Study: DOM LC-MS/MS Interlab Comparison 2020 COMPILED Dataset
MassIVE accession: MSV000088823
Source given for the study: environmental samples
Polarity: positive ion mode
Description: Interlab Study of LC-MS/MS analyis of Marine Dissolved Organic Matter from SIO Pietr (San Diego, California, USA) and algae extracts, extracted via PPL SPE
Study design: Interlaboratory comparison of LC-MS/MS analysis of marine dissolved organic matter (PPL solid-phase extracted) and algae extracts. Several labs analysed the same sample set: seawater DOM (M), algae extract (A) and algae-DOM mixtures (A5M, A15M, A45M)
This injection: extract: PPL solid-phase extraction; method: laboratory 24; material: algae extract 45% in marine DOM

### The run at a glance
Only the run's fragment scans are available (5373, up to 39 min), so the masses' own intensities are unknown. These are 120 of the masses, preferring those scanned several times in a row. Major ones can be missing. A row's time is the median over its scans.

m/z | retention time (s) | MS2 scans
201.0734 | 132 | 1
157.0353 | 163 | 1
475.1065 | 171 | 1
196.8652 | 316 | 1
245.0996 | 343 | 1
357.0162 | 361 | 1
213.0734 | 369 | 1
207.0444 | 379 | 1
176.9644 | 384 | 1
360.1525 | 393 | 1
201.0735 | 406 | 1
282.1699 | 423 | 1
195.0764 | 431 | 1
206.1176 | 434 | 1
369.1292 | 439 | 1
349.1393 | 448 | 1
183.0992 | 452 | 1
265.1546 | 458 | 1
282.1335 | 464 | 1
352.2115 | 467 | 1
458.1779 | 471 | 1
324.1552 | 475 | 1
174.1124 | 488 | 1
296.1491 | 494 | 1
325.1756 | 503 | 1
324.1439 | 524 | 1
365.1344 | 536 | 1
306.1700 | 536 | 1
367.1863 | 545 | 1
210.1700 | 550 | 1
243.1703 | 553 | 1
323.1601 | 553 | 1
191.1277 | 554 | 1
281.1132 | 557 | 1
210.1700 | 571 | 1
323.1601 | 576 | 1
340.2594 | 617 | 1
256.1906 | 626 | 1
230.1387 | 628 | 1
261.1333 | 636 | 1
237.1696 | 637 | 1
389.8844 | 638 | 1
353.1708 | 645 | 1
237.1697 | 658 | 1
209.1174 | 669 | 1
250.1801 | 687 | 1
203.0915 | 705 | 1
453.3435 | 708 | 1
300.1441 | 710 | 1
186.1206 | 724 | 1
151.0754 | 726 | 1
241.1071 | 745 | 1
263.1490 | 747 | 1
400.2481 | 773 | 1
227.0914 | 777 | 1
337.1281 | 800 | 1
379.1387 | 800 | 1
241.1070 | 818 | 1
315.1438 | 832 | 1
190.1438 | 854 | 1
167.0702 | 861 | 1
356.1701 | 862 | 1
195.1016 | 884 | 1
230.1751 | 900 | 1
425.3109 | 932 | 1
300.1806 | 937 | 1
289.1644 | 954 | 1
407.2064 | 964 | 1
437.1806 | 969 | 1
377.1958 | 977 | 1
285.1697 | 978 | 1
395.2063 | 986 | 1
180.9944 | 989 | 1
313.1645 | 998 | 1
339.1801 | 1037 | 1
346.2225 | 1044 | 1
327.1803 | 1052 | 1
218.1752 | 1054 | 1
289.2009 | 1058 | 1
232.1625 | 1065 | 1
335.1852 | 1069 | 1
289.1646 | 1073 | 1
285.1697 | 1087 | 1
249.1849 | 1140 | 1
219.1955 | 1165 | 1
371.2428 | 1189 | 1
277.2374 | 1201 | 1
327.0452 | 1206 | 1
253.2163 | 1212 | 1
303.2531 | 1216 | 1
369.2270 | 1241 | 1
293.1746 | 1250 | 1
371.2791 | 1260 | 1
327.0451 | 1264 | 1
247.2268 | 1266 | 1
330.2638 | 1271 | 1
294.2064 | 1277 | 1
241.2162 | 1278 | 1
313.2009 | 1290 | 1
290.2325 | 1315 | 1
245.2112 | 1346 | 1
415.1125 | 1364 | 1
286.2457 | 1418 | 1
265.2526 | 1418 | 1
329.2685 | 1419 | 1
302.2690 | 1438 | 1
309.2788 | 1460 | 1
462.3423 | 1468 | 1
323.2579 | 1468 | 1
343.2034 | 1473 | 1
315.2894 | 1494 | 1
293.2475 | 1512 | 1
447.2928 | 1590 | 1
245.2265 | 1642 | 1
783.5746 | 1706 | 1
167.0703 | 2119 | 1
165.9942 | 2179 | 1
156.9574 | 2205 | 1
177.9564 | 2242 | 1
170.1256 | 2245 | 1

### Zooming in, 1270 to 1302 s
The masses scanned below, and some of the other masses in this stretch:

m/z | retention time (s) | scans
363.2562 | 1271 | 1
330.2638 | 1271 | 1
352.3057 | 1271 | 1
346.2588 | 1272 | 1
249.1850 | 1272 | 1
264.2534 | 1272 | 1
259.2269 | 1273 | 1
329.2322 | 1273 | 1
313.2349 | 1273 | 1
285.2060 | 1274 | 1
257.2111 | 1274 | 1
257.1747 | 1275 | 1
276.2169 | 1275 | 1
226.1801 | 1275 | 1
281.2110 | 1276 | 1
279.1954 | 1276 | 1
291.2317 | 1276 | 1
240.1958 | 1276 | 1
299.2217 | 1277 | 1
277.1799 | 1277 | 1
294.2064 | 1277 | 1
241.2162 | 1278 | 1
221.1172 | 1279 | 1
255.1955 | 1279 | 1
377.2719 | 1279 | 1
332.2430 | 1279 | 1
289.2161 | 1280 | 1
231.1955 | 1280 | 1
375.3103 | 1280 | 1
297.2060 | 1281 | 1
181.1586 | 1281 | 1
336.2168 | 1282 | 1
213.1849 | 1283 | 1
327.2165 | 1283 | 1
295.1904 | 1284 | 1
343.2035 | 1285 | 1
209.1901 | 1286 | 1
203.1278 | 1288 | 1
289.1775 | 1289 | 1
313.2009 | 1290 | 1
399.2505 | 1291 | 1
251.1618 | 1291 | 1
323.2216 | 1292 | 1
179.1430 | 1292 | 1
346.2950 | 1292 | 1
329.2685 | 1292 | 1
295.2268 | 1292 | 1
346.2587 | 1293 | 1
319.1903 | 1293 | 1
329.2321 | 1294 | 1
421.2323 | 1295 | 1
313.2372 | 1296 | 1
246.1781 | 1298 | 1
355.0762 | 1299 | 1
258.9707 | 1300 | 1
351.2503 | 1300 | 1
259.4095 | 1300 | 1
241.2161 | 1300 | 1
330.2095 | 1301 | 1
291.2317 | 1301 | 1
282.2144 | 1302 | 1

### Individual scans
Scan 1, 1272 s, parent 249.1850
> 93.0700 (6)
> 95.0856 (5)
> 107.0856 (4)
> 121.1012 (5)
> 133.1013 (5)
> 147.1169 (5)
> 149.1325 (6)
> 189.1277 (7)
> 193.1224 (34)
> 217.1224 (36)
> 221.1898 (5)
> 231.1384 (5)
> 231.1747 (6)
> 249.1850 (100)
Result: Composition C16H25O2+; not identified further.
Peaks: 93.0700 = C7H9+ loss of C9H16O2; 95.0856 = C7H11+ loss of C9H14O2; 107.0856 = C8H11+ loss of C8H14O2; 121.1012 = C9H13+ loss of C7H12O2; 133.1013 = C10H13+ loss of C6H12O2; 147.1169 = C11H15+ loss of C5H10O2; 149.1325 = C11H17+ loss of C5H8O2; 189.1277 = C13H17O+ loss of C3H8O; 193.1224 = C12H17O2+ loss of C4H8; 221.1898 = C15H25O+ loss of CO; 231.1747 = C16H23O+ loss of H2O; 249.1850 = C16H25O2+ (precursor)

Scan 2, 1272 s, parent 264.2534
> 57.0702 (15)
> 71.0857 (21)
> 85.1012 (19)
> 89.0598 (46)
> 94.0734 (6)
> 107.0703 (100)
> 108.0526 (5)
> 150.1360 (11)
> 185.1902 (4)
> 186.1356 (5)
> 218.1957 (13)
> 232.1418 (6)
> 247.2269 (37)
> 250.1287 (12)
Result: [M+NH4]+ of C14H30O3; a weak lead is 2-(2-decoxyethoxy)ethanol, CCCCCCCCCCOCCOCCO or something close to it. Class: Organooxygen compounds.
Possible structures for C14H30O3 [M+NH4]+ (probability): 2-(2-decoxyethoxy)ethanol, CCCCCCCCCCOCCOCCO, p=0.16; something else, p=0.84
Peaks: 57.0702 = C4H9+; 71.0857 = C5H11+; 85.1012 = C6H13+; 107.0703 = C4H11O3+ loss of C10H23N; 185.1902 = C12H25O+; 247.2269 = C14H31O3+ loss of NH3

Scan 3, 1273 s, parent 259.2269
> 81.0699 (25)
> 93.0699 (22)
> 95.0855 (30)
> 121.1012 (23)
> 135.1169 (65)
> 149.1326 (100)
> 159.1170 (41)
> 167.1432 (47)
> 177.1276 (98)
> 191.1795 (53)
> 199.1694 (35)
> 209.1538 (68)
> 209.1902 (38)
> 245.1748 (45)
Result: Likely formula C15H30O3 ([M+H]+, ion C15H31O3+).

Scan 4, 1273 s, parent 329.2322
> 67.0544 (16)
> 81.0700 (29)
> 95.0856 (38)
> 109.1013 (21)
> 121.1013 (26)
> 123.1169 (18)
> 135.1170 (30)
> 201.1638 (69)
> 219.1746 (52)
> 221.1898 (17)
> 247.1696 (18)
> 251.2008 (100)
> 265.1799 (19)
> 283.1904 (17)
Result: Likely formula C18H32O5 ([M+H]+, ion C18H33O5+).
Peaks: 67.0544 = C5H7+; 81.0700 = C6H9+; 95.0856 = C7H11+; 109.1013 = C8H13+; 121.1013 = C9H13+; 123.1169 = C9H15+; 135.1170 = C10H15+ loss of C8H18O5; 201.1638 = C15H21+; 219.1746 = C15H23O+; 221.1898 = C15H25O+ loss of C3H8O4; 247.1696 = C16H23O2+; 251.2008 = C16H27O2+ loss of C2H6O3; 265.1799 = C16H25O3+; 283.1904 = C16H27O4+ loss of C2H6O

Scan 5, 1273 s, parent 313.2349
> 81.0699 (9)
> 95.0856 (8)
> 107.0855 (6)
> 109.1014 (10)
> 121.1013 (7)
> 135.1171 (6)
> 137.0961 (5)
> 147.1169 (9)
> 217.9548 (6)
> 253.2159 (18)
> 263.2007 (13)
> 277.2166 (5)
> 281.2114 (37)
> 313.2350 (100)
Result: Likely formula C16H34O4 ([M+Na]+, ion C16H34NaO4+). Class: Organooxygen compounds. This ion alone may not settle the call.
Peaks: 81.0699 = C6H9+; 95.0856 = C7H11+; 107.0855 = C8H11+; 109.1014 = C8H13+; 121.1013 = C9H13+; 135.1171 = C10H15+; 137.0961 = C9H13O+; 147.1169 = C11H15+; 253.2159 = C16H29O2+; 313.2350 = C16H34NaO4+ (precursor)

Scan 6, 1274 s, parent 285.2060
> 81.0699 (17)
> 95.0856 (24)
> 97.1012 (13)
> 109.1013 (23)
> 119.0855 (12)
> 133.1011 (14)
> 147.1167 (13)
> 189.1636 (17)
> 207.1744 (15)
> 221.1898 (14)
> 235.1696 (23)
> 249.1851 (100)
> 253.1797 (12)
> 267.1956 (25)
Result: Composition C16H29O4+; not identified further. A better scan would help confirm this.
Peaks: 81.0699 = C6H9+; 95.0856 = C7H11+ loss of C9H18O4; 97.1012 = C7H13+ loss of C9H16O4; 109.1013 = C8H13+ loss of C8H16O4; 119.0855 = C9H11+; 133.1011 = C10H13+; 147.1167 = C11H15+; 189.1636 = C14H21+; 207.1744 = C14H23O+ loss of C2H6O3; 221.1898 = C15H25O+ loss of CH2O2 + H2O; 235.1696 = C15H23O2+; 249.1851 = C16H25O2+ loss of 2 H2O; 253.1797 = C15H25O3+ loss of CH4O; 267.1956 = C16H27O3+ loss of H2O

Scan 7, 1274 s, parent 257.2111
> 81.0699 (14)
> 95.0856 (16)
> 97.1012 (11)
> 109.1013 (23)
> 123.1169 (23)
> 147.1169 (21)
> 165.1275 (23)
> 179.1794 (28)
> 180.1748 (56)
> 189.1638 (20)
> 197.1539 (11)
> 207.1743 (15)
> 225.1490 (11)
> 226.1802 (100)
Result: Likely formula C15H28O3 ([M+H]+, ion C15H29O3+).

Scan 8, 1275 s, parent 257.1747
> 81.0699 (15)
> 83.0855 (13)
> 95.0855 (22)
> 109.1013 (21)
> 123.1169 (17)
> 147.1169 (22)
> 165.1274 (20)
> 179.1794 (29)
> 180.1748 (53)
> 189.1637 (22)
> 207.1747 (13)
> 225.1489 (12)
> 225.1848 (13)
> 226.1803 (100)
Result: Likely formula C14H24O4 ([M+H]+, ion C14H25O4+).
Peaks: 81.0699 = C6H9+ loss of C8H16O4; 83.0855 = C6H11+ loss of C8H14O4; 95.0855 = C7H11+ loss of C7H14O4; 109.1013 = C8H13+ loss of C6H12O4; 123.1169 = C9H15+ loss of C5H10O4; 147.1169 = C11H15+; 165.1274 = C11H17O+ loss of C3H8O3; 179.1794 = C13H23+ loss of CH2O4; 225.1489 = C13H21O3+ loss of CH4O

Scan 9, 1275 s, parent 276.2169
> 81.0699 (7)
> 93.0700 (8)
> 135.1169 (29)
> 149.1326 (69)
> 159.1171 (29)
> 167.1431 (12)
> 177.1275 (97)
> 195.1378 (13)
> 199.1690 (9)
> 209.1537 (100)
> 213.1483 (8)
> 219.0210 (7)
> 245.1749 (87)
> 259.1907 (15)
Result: Likely formula C14H26O4 ([M+NH4]+, ion C14H30NO4+). Class: Fatty Acyls.
Peaks: 81.0699 = C6H9+; 93.0700 = C7H9+; 135.1169 = C10H15+; 149.1326 = C11H17+; 159.1171 = C12H15+; 167.1431 = C11H19O+; 177.1275 = C12H17O+; 195.1378 = C12H19O2+; 199.1690 = C12H23O2+ loss of C2H7NO2; 209.1537 = C13H21O2+; 213.1483 = C12H21O3+; 245.1749 = C13H25O4+ loss of CH5N; 259.1907 = C14H27O4+ loss of NH3

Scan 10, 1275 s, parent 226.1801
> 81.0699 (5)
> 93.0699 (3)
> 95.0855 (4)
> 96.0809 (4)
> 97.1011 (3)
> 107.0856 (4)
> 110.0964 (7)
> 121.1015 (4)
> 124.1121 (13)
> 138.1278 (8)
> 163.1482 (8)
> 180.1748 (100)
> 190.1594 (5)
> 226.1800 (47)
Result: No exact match. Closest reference: 2-amino-3-hydroxynonanoic acid, CCCCCCC(O)C(N)C(=O)O ([M+H-H2O]+ 172.1332), shifted by +54.0470 (+C4H6). 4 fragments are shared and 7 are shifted. Ion formula C13H24NO2+. The link is tentative.
Peaks: 81.0699 = C6H9+ loss of C7H15NO2; 95.0855 = C7H11+ loss of C6H13NO2; 107.0856 = C8H11+ loss of C5H13NO2; 110.0964 = C7H12N+ loss of C6H12O2; 121.1015 = C9H13+ loss of C4H11NO2; 124.1121 = C8H14N+ loss of C5H10O2; 138.1278 = C9H16N+ loss of C4H8O2; 163.1482 = C12H19+ loss of CH5NO2; 180.1748 = C12H22N+ loss of CH2O2; 226.1800 = C13H24NO2+ (precursor)

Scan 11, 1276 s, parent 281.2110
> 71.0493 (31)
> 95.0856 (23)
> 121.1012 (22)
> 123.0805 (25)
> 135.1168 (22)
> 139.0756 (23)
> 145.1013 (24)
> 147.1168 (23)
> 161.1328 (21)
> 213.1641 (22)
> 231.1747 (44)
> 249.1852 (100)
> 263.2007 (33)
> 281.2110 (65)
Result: Composition C17H29O3+; not identified further.
Peaks: 71.0493 = C4H7O+; 95.0856 = C7H11+ loss of C10H18O3; 121.1012 = C9H13+ loss of C8H16O3; 123.0805 = C8H11O+ loss of C9H18O2; 135.1168 = C10H15+ loss of C7H14O3; 139.0756 = C8H11O2+ loss of C9H18O; 145.1013 = C11H13+; 147.1168 = C11H15+ loss of C6H14O3; 161.1328 = C12H17+ loss of C5H12O3; 213.1641 = C16H21+; 231.1747 = C16H23O+; 249.1852 = C16H25O2+ loss of CH4O; 263.2007 = C17H27O2+ loss of H2O; 281.2110 = C17H29O3+ (precursor)

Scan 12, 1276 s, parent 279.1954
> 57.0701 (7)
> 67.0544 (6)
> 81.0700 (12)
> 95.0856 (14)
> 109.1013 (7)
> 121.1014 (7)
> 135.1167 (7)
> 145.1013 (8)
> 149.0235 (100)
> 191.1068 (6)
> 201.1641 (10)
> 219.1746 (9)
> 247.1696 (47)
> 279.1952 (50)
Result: Composition C17H27O3+; not identified further.

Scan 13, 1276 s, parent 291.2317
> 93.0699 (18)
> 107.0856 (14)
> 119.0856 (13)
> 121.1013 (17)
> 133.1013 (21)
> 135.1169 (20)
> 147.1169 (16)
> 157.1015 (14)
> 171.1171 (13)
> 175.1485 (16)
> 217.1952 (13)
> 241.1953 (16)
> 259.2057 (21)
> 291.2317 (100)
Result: Composition C19H31O2+; not identified further.
Peaks: 93.0699 = C7H9+ loss of C12H22O2; 107.0856 = C8H11+ loss of C11H20O2; 119.0856 = C9H11+ loss of C10H20O2; 121.1013 = C9H13+ loss of C10H18O2; 133.1013 = C10H13+ loss of C9H18O2; 135.1169 = C10H15+ loss of C9H16O2; 147.1169 = C11H15+ loss of C8H16O2; 157.1015 = C12H13+; 175.1485 = C13H19+ loss of C6H12O2; 217.1952 = C16H25+ loss of C3H6O2; 241.1953 = C18H25+; 259.2057 = C18H27O+ loss of CH4O; 291.2317 = C19H31O2+ (precursor)

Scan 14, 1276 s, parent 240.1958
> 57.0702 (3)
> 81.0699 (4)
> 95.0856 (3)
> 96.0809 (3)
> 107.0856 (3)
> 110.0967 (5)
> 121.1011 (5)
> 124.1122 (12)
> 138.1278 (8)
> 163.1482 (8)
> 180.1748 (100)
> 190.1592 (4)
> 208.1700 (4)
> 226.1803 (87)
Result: Composition C14H26NO2+; not identified further.
Peaks: 81.0699 = C6H9+ loss of C8H17NO2; 110.0967 = C7H12N+ loss of C7H14O2; 121.1011 = C9H13+ loss of C5H13NO2; 124.1122 = C8H14N+ loss of C6H12O2; 138.1278 = C9H16N+ loss of C5H10O2; 163.1482 = C12H19+ loss of C2H7NO2; 180.1748 = C12H22N+ loss of C2H4O2; 190.1592 = C13H20N+; 208.1700 = C13H22NO+ loss of CH4O; 226.1803 = C13H24NO2+ loss of CH2

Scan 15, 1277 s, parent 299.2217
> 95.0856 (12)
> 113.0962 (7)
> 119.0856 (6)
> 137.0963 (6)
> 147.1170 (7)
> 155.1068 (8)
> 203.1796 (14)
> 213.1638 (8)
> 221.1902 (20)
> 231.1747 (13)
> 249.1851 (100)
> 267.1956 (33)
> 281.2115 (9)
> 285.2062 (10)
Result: Tentatively the lipid FA 16:2;O2 methyl ester (C17H30O4, [M+H]+).
Peaks: 95.0856 = C7H11+; 113.0962 = C7H13O+ loss of C10H18O3; 119.0856 = C9H11+; 137.0963 = C9H13O+ loss of C8H18O3; 147.1170 = C11H15+; 155.1068 = C9H15O2+ loss of C8H16O2; 203.1796 = C15H23+; 213.1638 = C16H21+; 221.1902 = C15H25O+ loss of C2H6O3; 231.1747 = C16H23O+; 249.1851 = C16H25O2+; 267.1956 = C16H27O3+ loss of CH4O; 281.2115 = C17H29O3+ loss of H2O; 285.2062 = C16H29O4+ loss of CH2

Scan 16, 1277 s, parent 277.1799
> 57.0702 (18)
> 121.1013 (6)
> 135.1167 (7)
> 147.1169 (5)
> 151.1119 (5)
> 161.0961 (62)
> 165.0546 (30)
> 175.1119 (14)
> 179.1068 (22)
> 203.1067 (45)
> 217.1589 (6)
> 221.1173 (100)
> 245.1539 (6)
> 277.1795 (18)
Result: Composition C17H25O3+; not identified further.
Peaks: 57.0702 = C4H9+; 121.1013 = C9H13+ loss of C8H12O3; 135.1167 = C10H15+ loss of C7H10O3; 147.1169 = C11H15+ loss of C6H10O3; 151.1119 = C10H15O+ loss of C7H10O2; 161.0961 = C11H13O+ loss of C6H12O2; 165.0546 = C9H9O3+ loss of C8H16; 175.1119 = C12H15O+ loss of C5H10O2; 179.1068 = C11H15O2+ loss of C6H10O; 203.1067 = C13H15O2+ loss of C4H10O; 217.1589 = C15H21O+ loss of C2H4O2; 221.1173 = C13H17O3+ loss of C4H8; 245.1539 = C16H21O2+ loss of CH4O; 277.1795 = C17H25O3+ (precursor)

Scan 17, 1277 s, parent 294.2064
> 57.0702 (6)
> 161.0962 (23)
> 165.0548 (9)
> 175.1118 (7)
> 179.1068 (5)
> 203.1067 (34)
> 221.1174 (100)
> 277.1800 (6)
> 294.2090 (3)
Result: Composition C17H28NO3+; not identified further.
Peaks: 57.0702 = C4H9+; 161.0962 = C11H13O+ loss of C6H15NO2; 165.0548 = C9H9O3+ loss of C8H19N; 175.1118 = C12H15O+ loss of C5H13NO2; 179.1068 = C11H15O2+ loss of C6H13NO; 221.1174 = C13H17O3+ loss of C4H11N; 277.1800 = C17H25O3+ loss of NH3; 294.2090 = C17H28NO3+ (precursor)

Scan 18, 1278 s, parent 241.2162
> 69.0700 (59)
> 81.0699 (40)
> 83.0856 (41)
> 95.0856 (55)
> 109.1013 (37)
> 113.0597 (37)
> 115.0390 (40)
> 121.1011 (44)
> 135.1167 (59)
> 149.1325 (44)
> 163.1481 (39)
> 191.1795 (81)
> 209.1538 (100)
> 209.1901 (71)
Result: Likely formula C15H28O2 ([M+H]+, ion C15H29O2+).
Peaks: 69.0700 = C5H9+ loss of C10H20O2; 81.0699 = C6H9+ loss of C9H20O2; 83.0856 = C6H11+ loss of C9H18O2; 95.0856 = C7H11+ loss of C8H18O2; 109.1013 = C8H13+ loss of C7H16O2; 113.0597 = C6H9O2+ loss of C9H20; 121.1011 = C9H13+; 163.1481 = C12H19+; 191.1795 = C14H23+; 209.1901 = C14H25O+ loss of CH4O

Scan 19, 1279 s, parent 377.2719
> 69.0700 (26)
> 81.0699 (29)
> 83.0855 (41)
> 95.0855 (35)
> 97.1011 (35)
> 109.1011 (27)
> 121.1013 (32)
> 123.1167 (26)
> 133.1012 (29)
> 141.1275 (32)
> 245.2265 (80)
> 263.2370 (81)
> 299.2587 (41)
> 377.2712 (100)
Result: C20H41O4S+ fits the precursor's mass; [M+H]+ of C20H40O4S. Structure not assigned.
Peaks: 69.0700 = C5H9+; 81.0699 = C6H9+; 83.0855 = C6H11+; 95.0855 = C7H11+; 97.1011 = C7H13+; 109.1011 = C8H13+; 121.1013 = C9H13+; 123.1167 = C9H15+; 133.1012 = C10H13+; 141.1275 = C9H17O+; 245.2265 = C18H29+; 263.2370 = C18H31O+; 299.2587 = C18H35O3+ loss of C2H6OS; 377.2712 = C20H41O4S+ (precursor)

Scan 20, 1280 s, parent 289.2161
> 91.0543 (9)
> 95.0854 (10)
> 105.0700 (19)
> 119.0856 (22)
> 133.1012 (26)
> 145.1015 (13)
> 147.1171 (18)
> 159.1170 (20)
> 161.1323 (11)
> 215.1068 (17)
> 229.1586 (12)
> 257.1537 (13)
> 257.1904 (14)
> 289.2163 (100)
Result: Composition C19H29O2+; not identified further.
Peaks: 91.0543 = C7H7+ loss of C12H22O2; 95.0854 = C7H11+ loss of C12H18O2; 105.0700 = C8H9+ loss of C11H20O2; 119.0856 = C9H11+ loss of C10H18O2; 133.1012 = C10H13+ loss of C9H16O2; 145.1015 = C11H13+ loss of C8H16O2; 147.1171 = C11H15+ loss of C8H14O2; 159.1170 = C12H15+ loss of C7H14O2; 161.1323 = C12H17+ loss of C7H12O2; 229.1586 = C16H21O+ loss of C3H8O; 257.1904 = C18H25O+ loss of CH4O; 289.2163 = C19H29O2+ (precursor)

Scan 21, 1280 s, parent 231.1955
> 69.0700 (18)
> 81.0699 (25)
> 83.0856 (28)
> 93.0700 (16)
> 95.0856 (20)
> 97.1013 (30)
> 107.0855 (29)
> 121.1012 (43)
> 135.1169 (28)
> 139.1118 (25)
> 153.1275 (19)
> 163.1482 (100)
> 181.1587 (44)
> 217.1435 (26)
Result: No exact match. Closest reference: 12-Hydroxy lauric acid, O=C(O)CCCCCCCCCCCO ([M+H]+ 217.1798), shifted by +14.0157 (+CH2). 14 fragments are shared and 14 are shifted. So [M+H]+ of C13H26O3. Most simply one more CH2 (methylated form or homolog), position undetermined. Treat the relationship as a lead only.
Peaks: 69.0700 = C5H9+ loss of C8H18O3; 81.0699 = C6H9+; 83.0856 = C6H11+ loss of C7H16O3; 93.0700 = C7H9+; 95.0856 = C7H11+; 97.1013 = C7H13+ loss of C6H14O3; 107.0855 = C8H11+; 121.1012 = C9H13+; 135.1169 = C10H15+; 153.1275 = C10H17O+; 163.1482 = C12H19+; 181.1587 = C12H21O+

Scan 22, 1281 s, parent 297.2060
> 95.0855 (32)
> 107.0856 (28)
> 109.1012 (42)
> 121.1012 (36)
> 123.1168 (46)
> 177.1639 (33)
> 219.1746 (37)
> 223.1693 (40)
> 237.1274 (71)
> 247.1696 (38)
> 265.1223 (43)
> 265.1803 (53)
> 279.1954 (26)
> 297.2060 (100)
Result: Composition C17H29O4+; not identified further.
Peaks: 95.0855 = C7H11+; 107.0856 = C8H11+ loss of C9H18O4; 109.1012 = C8H13+ loss of C9H16O4; 121.1012 = C9H13+ loss of C8H16O4; 123.1168 = C9H15+ loss of C8H14O4; 177.1639 = C13H21+ loss of C4H8O4; 219.1746 = C15H23O+ loss of C2H6O3; 223.1693 = C14H23O2+ loss of C3H6O2; 247.1696 = C16H23O2+; 265.1803 = C16H25O3+ loss of CH4O; 279.1954 = C17H27O3+ loss of H2O; 297.2060 = C17H29O4+ (precursor)

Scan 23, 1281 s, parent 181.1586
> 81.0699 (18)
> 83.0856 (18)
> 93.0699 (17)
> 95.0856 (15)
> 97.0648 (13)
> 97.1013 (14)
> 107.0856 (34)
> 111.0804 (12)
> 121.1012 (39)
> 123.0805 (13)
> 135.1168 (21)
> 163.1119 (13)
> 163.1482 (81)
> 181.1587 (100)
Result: Composition C12H21O+; not identified further.
Peaks: 81.0699 = C6H9+ loss of C6H12O; 83.0856 = C6H11+ loss of C6H10O; 93.0699 = C7H9+ loss of C5H12O; 95.0856 = C7H11+ loss of C5H10O; 97.0648 = C6H9O+ loss of C6H12; 97.1013 = C7H13+ loss of C5H8O; 107.0856 = C8H11+ loss of C4H10O; 111.0804 = C7H11O+ loss of C5H10; 121.1012 = C9H13+ loss of C3H8O; 123.0805 = C8H11O+ loss of C4H10; 135.1168 = C10H15+ loss of C2H6O; 163.1482 = C12H19+ loss of H2O; 181.1587 = C12H21O+ (precursor)

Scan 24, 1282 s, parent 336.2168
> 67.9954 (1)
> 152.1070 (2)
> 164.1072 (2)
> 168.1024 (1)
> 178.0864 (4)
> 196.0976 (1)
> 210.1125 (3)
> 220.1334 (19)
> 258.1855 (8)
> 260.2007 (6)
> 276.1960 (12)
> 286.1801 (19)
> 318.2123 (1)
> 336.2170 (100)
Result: Composition C19H30NO4+; not identified further.
Peaks: 152.1070 = C9H14NO+ loss of C10H16O3; 164.1072 = C10H14NO+ loss of C9H16O3; 168.1024 = C9H14NO2+ loss of C10H16O2; 178.0864 = C10H12NO2+ loss of C9H18O2; 196.0976 = C10H14NO3+ loss of C9H16O; 210.1125 = C11H16NO3+ loss of C8H14O; 220.1334 = C13H18NO2+ loss of C6H12O2; 258.1855 = C17H24NO+ loss of C2H6O3; 260.2007 = C17H26NO+ loss of C2H4O3; 276.1960 = C17H26NO2+ loss of C2H4O2; 286.1801 = C18H24NO2+; 336.2170 = C19H30NO4+ (precursor)

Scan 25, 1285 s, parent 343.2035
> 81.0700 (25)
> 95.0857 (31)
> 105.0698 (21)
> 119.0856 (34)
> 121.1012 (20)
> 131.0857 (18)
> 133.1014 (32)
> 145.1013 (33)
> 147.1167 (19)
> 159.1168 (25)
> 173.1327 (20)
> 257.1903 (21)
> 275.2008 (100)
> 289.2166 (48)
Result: Small ions: 173.1327 C13H17+, 159.1168 C12H15+, 147.1167 C11H15+, 145.1013 C11H13+, 133.1014 C10H13+, 131.0857 C10H11+, 121.1012 C9H13+, 119.0856 C9H11+, 105.0698 C8H9+, 95.0857 C7H11+, 81.0700 C6H9+.

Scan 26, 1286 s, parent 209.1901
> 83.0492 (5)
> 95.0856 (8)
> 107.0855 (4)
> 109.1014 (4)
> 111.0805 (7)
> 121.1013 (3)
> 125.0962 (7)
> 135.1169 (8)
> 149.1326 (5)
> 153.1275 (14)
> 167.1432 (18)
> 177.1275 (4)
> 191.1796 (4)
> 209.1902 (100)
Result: Composition C14H25O+; not identified further.
Peaks: 83.0492 = C5H7O+ loss of C9H18; 95.0856 = C7H11+ loss of C7H14O; 107.0855 = C8H11+ loss of C6H14O; 109.1014 = C8H13+ loss of C6H12O; 111.0805 = C7H11O+ loss of C7H14; 121.1013 = C9H13+ loss of C5H12O; 125.0962 = C8H13O+ loss of C6H12; 135.1169 = C10H15+ loss of C4H10O; 149.1326 = C11H17+ loss of C3H8O; 153.1275 = C10H17O+ loss of C4H8; 167.1432 = C11H19O+ loss of C3H6; 191.1796 = C14H23+ loss of H2O; 209.1902 = C14H25O+ (precursor)

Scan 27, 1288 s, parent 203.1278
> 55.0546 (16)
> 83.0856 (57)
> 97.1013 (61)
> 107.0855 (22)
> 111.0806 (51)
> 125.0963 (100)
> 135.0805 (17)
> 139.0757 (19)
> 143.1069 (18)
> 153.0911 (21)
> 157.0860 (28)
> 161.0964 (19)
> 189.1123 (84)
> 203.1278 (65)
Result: Likely Sebacic acid, O=C(O)CCCCCCCCC(=O)O or a close isomer (C10H18O4, [M+H]+).
Possible structures for C10H18O4 [M+H]+ (probability): Sebacic acid, O=C(O)CCCCCCCCC(=O)O, p=0.18; COC(=O)CCCCCCCC(=O)O, p=0.05; something else, p=0.77
Peaks: 55.0546 = C4H7+ loss of C6H12O4; 83.0856 = C6H11+ loss of C4H8O4; 97.1013 = C7H13+ loss of C3H6O4; 107.0855 = C8H11+; 111.0806 = C7H11O+ loss of C3H8O3; 125.0963 = C8H13O+ loss of C2H6O3; 135.0805 = C9H11O+; 139.0757 = C8H11O2+; 143.1069 = C8H15O2+ loss of C2H4O2; 153.0911 = C9H13O2+; 157.0860 = C8H13O3+ loss of C2H6O; 189.1123 = C9H17O4+ loss of CH2; 203.1278 = C10H19O4+ (precursor)

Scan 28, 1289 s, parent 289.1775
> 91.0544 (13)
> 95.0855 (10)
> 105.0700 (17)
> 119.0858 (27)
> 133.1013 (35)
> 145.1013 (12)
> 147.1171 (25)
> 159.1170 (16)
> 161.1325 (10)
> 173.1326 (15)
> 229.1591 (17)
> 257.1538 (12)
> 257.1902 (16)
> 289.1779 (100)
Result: Composition C16H26NaO3+; not identified further. This ion alone may not settle the call.
Peaks: 91.0544 = C7H7+ loss of C9H19NaO3; 95.0855 = C7H11+ loss of C9H15NaO3; 105.0700 = C8H9+ loss of C8H17NaO3; 119.0858 = C9H11+ loss of C7H15NaO3; 133.1013 = C10H13+ loss of C6H13NaO3; 145.1013 = C11H13+; 147.1171 = C11H15+ loss of C5H11NaO3; 159.1170 = C12H15+; 161.1325 = C12H17+ loss of C4H9NaO3; 173.1326 = C13H17+; 229.1591 = C16H21O+; 289.1779 = C16H26NaO3+ (precursor)

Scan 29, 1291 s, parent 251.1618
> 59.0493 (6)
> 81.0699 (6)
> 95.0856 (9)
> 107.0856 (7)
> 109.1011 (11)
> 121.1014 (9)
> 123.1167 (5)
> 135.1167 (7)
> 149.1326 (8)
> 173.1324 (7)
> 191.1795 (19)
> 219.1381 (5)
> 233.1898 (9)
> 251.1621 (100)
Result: Ion formula probably C13H24NaO3+.
Peaks: 59.0493 = C3H7O+ loss of C10H17NaO2; 81.0699 = C6H9+ loss of C7H15NaO3; 95.0856 = C7H11+ loss of C6H13NaO3; 107.0856 = C8H11+; 109.1011 = C8H13+ loss of C5H11NaO3; 121.1014 = C9H13+; 123.1167 = C9H15+ loss of C4H9NaO3; 135.1167 = C10H15+; 149.1326 = C11H17+; 173.1324 = C13H17+; 251.1621 = C13H24NaO3+ (precursor)

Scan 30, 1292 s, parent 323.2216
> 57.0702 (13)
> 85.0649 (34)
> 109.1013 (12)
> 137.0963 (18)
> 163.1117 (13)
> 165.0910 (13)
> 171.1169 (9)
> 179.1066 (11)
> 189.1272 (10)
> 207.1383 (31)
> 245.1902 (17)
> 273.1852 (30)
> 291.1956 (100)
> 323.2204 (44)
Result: Tentatively the lipid FA 18:4;O2 methyl ester (C19H30O4, [M+H]+).
Peaks: 57.0702 = C4H9+; 85.0649 = C5H9O+; 109.1013 = C8H13+; 137.0963 = C9H13O+ loss of C10H18O3; 163.1117 = C11H15O+ loss of C8H16O3; 165.0910 = C10H13O2+ loss of C9H18O2; 171.1169 = C13H15+; 179.1066 = C11H15O2+ loss of C8H16O2; 189.1272 = C13H17O+ loss of C6H14O3; 207.1383 = C13H19O2+ loss of C6H12O2; 245.1902 = C17H25O+ loss of C2H6O3; 273.1852 = C18H25O2+; 291.1956 = C18H27O3+ loss of CH4O; 323.2204 = C19H31O4+ (precursor)

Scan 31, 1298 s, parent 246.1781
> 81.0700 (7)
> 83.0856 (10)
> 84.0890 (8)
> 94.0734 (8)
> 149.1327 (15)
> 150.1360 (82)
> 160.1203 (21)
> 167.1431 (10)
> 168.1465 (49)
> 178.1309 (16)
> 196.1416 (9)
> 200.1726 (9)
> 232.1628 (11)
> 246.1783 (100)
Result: Ion formula probably C13H25O4+. The selected precursor is its M+1 isotope peak.

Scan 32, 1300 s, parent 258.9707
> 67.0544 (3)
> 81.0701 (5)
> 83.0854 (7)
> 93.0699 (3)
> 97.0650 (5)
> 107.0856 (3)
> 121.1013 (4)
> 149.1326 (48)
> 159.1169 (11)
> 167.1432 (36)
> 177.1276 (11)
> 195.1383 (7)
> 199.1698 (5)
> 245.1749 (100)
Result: Not annotated.

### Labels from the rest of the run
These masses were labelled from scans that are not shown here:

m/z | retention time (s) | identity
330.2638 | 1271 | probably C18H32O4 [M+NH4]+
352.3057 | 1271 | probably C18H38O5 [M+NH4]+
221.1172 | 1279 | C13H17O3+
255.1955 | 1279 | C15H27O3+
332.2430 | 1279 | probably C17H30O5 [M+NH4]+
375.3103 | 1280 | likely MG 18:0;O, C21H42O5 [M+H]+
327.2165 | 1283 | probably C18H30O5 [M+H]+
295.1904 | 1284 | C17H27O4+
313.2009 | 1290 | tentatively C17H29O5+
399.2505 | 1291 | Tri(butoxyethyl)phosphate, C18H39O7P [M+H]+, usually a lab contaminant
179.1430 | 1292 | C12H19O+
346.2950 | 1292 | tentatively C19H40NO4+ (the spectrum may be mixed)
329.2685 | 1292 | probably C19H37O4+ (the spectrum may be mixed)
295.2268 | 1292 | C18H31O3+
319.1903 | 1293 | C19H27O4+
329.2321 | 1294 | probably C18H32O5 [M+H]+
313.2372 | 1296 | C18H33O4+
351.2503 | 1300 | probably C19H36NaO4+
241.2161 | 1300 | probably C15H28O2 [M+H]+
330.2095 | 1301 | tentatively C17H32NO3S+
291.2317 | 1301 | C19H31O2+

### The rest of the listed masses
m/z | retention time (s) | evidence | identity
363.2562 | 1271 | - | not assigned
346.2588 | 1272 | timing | probably [M+NH4]+ of the molecule that gives 329.2322 (C18H32O5)
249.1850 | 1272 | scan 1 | C16H25O2+
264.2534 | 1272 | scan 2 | tentatively 2-(2-decoxyethoxy)ethanol or an isomer, C14H30O3 [M+NH4]+, usually a lab contaminant
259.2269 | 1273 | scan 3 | probably C15H30O3 [M+H]+
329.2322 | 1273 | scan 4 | probably C18H32O5 [M+H]+
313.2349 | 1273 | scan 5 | probably C16H34O4 [M+Na]+
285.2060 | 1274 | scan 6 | probably C16H29O4+
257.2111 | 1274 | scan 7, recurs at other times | probably C15H28O3 [M+H]+ (perhaps background, or a peak's tail)
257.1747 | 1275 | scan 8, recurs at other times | probably C14H24O4 [M+H]+ (perhaps background, or a peak's tail)
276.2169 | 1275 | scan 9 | probably C14H26O4 [M+NH4]+
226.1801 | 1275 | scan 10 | C13H24NO2+
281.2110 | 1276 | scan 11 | C17H29O3+
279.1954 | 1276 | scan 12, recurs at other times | probably C17H27O3+ (perhaps background, or a peak's tail)
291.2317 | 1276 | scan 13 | C19H31O2+
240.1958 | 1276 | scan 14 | C14H26NO2+
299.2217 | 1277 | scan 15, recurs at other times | tentatively FA 16:2;O2 methyl ester, C17H30O4 [M+H]+ (perhaps background, or a peak's tail)
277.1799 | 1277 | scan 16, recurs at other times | C17H25O3+ (perhaps background, or a peak's tail)
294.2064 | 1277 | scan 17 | C17H28NO3+
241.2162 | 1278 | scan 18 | probably C15H28O2 [M+H]+
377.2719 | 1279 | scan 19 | probably C20H40O4S [M+H]+
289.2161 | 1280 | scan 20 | C19H29O2+
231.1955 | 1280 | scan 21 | probably C13H26O3 [M+H]+
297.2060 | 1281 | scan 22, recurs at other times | C17H29O4+ (perhaps background, or a peak's tail)
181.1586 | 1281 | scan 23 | C12H21O+
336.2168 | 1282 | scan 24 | C19H30NO4+
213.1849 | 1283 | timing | probably [M+H-H2O]+ of the molecule that gives 231.1955 (C13H26O3)
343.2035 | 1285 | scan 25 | not assigned
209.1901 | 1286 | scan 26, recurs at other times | C14H25O+ (perhaps background, or a peak's tail)
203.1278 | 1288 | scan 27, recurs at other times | likely Sebacic acid or an isomer, C10H18O4 [M+H]+ (perhaps background, or a peak's tail)
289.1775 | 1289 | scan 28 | probably C16H26NaO3+
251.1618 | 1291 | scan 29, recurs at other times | tentatively C13H24NaO3+ (perhaps background, or a peak's tail)
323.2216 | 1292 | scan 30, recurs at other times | tentatively FA 18:4;O2 methyl ester, C19H30O4 [M+H]+ (perhaps background, or a peak's tail)
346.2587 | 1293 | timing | probably [M+NH4]+ of the molecule that gives 329.2321 (C18H32O5)
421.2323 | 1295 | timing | probably [M+Na]+ of the molecule that gives 399.2505 (Tri(butoxyethyl)phosphate), usually a lab contaminant
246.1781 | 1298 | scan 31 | perhaps an isotope peak of C13H25O4+
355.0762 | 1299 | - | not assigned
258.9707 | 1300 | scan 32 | not assigned
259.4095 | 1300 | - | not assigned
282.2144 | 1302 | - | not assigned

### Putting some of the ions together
- At 1273 s, 2 masses probably come from one molecule, C18H32O5: 329.2322 [M+H]+ and 346.2588 [M+NH4]+.
- At 1280 s, 2 masses probably come from one molecule, C13H26O3: 231.1955 [M+H]+ and 213.1849 [M+H-H2O]+.
- At 1291 s, 2 masses probably come from one molecule, Tri(butoxyethyl)phosphate (C18H39O7P), usually a lab contaminant: 399.2505 [M+H]+ and 421.2323 [M+Na]+.
- At 1294 s, 2 masses probably come from one molecule, C18H32O5: 329.2321 [M+H]+ and 346.2587 [M+NH4]+.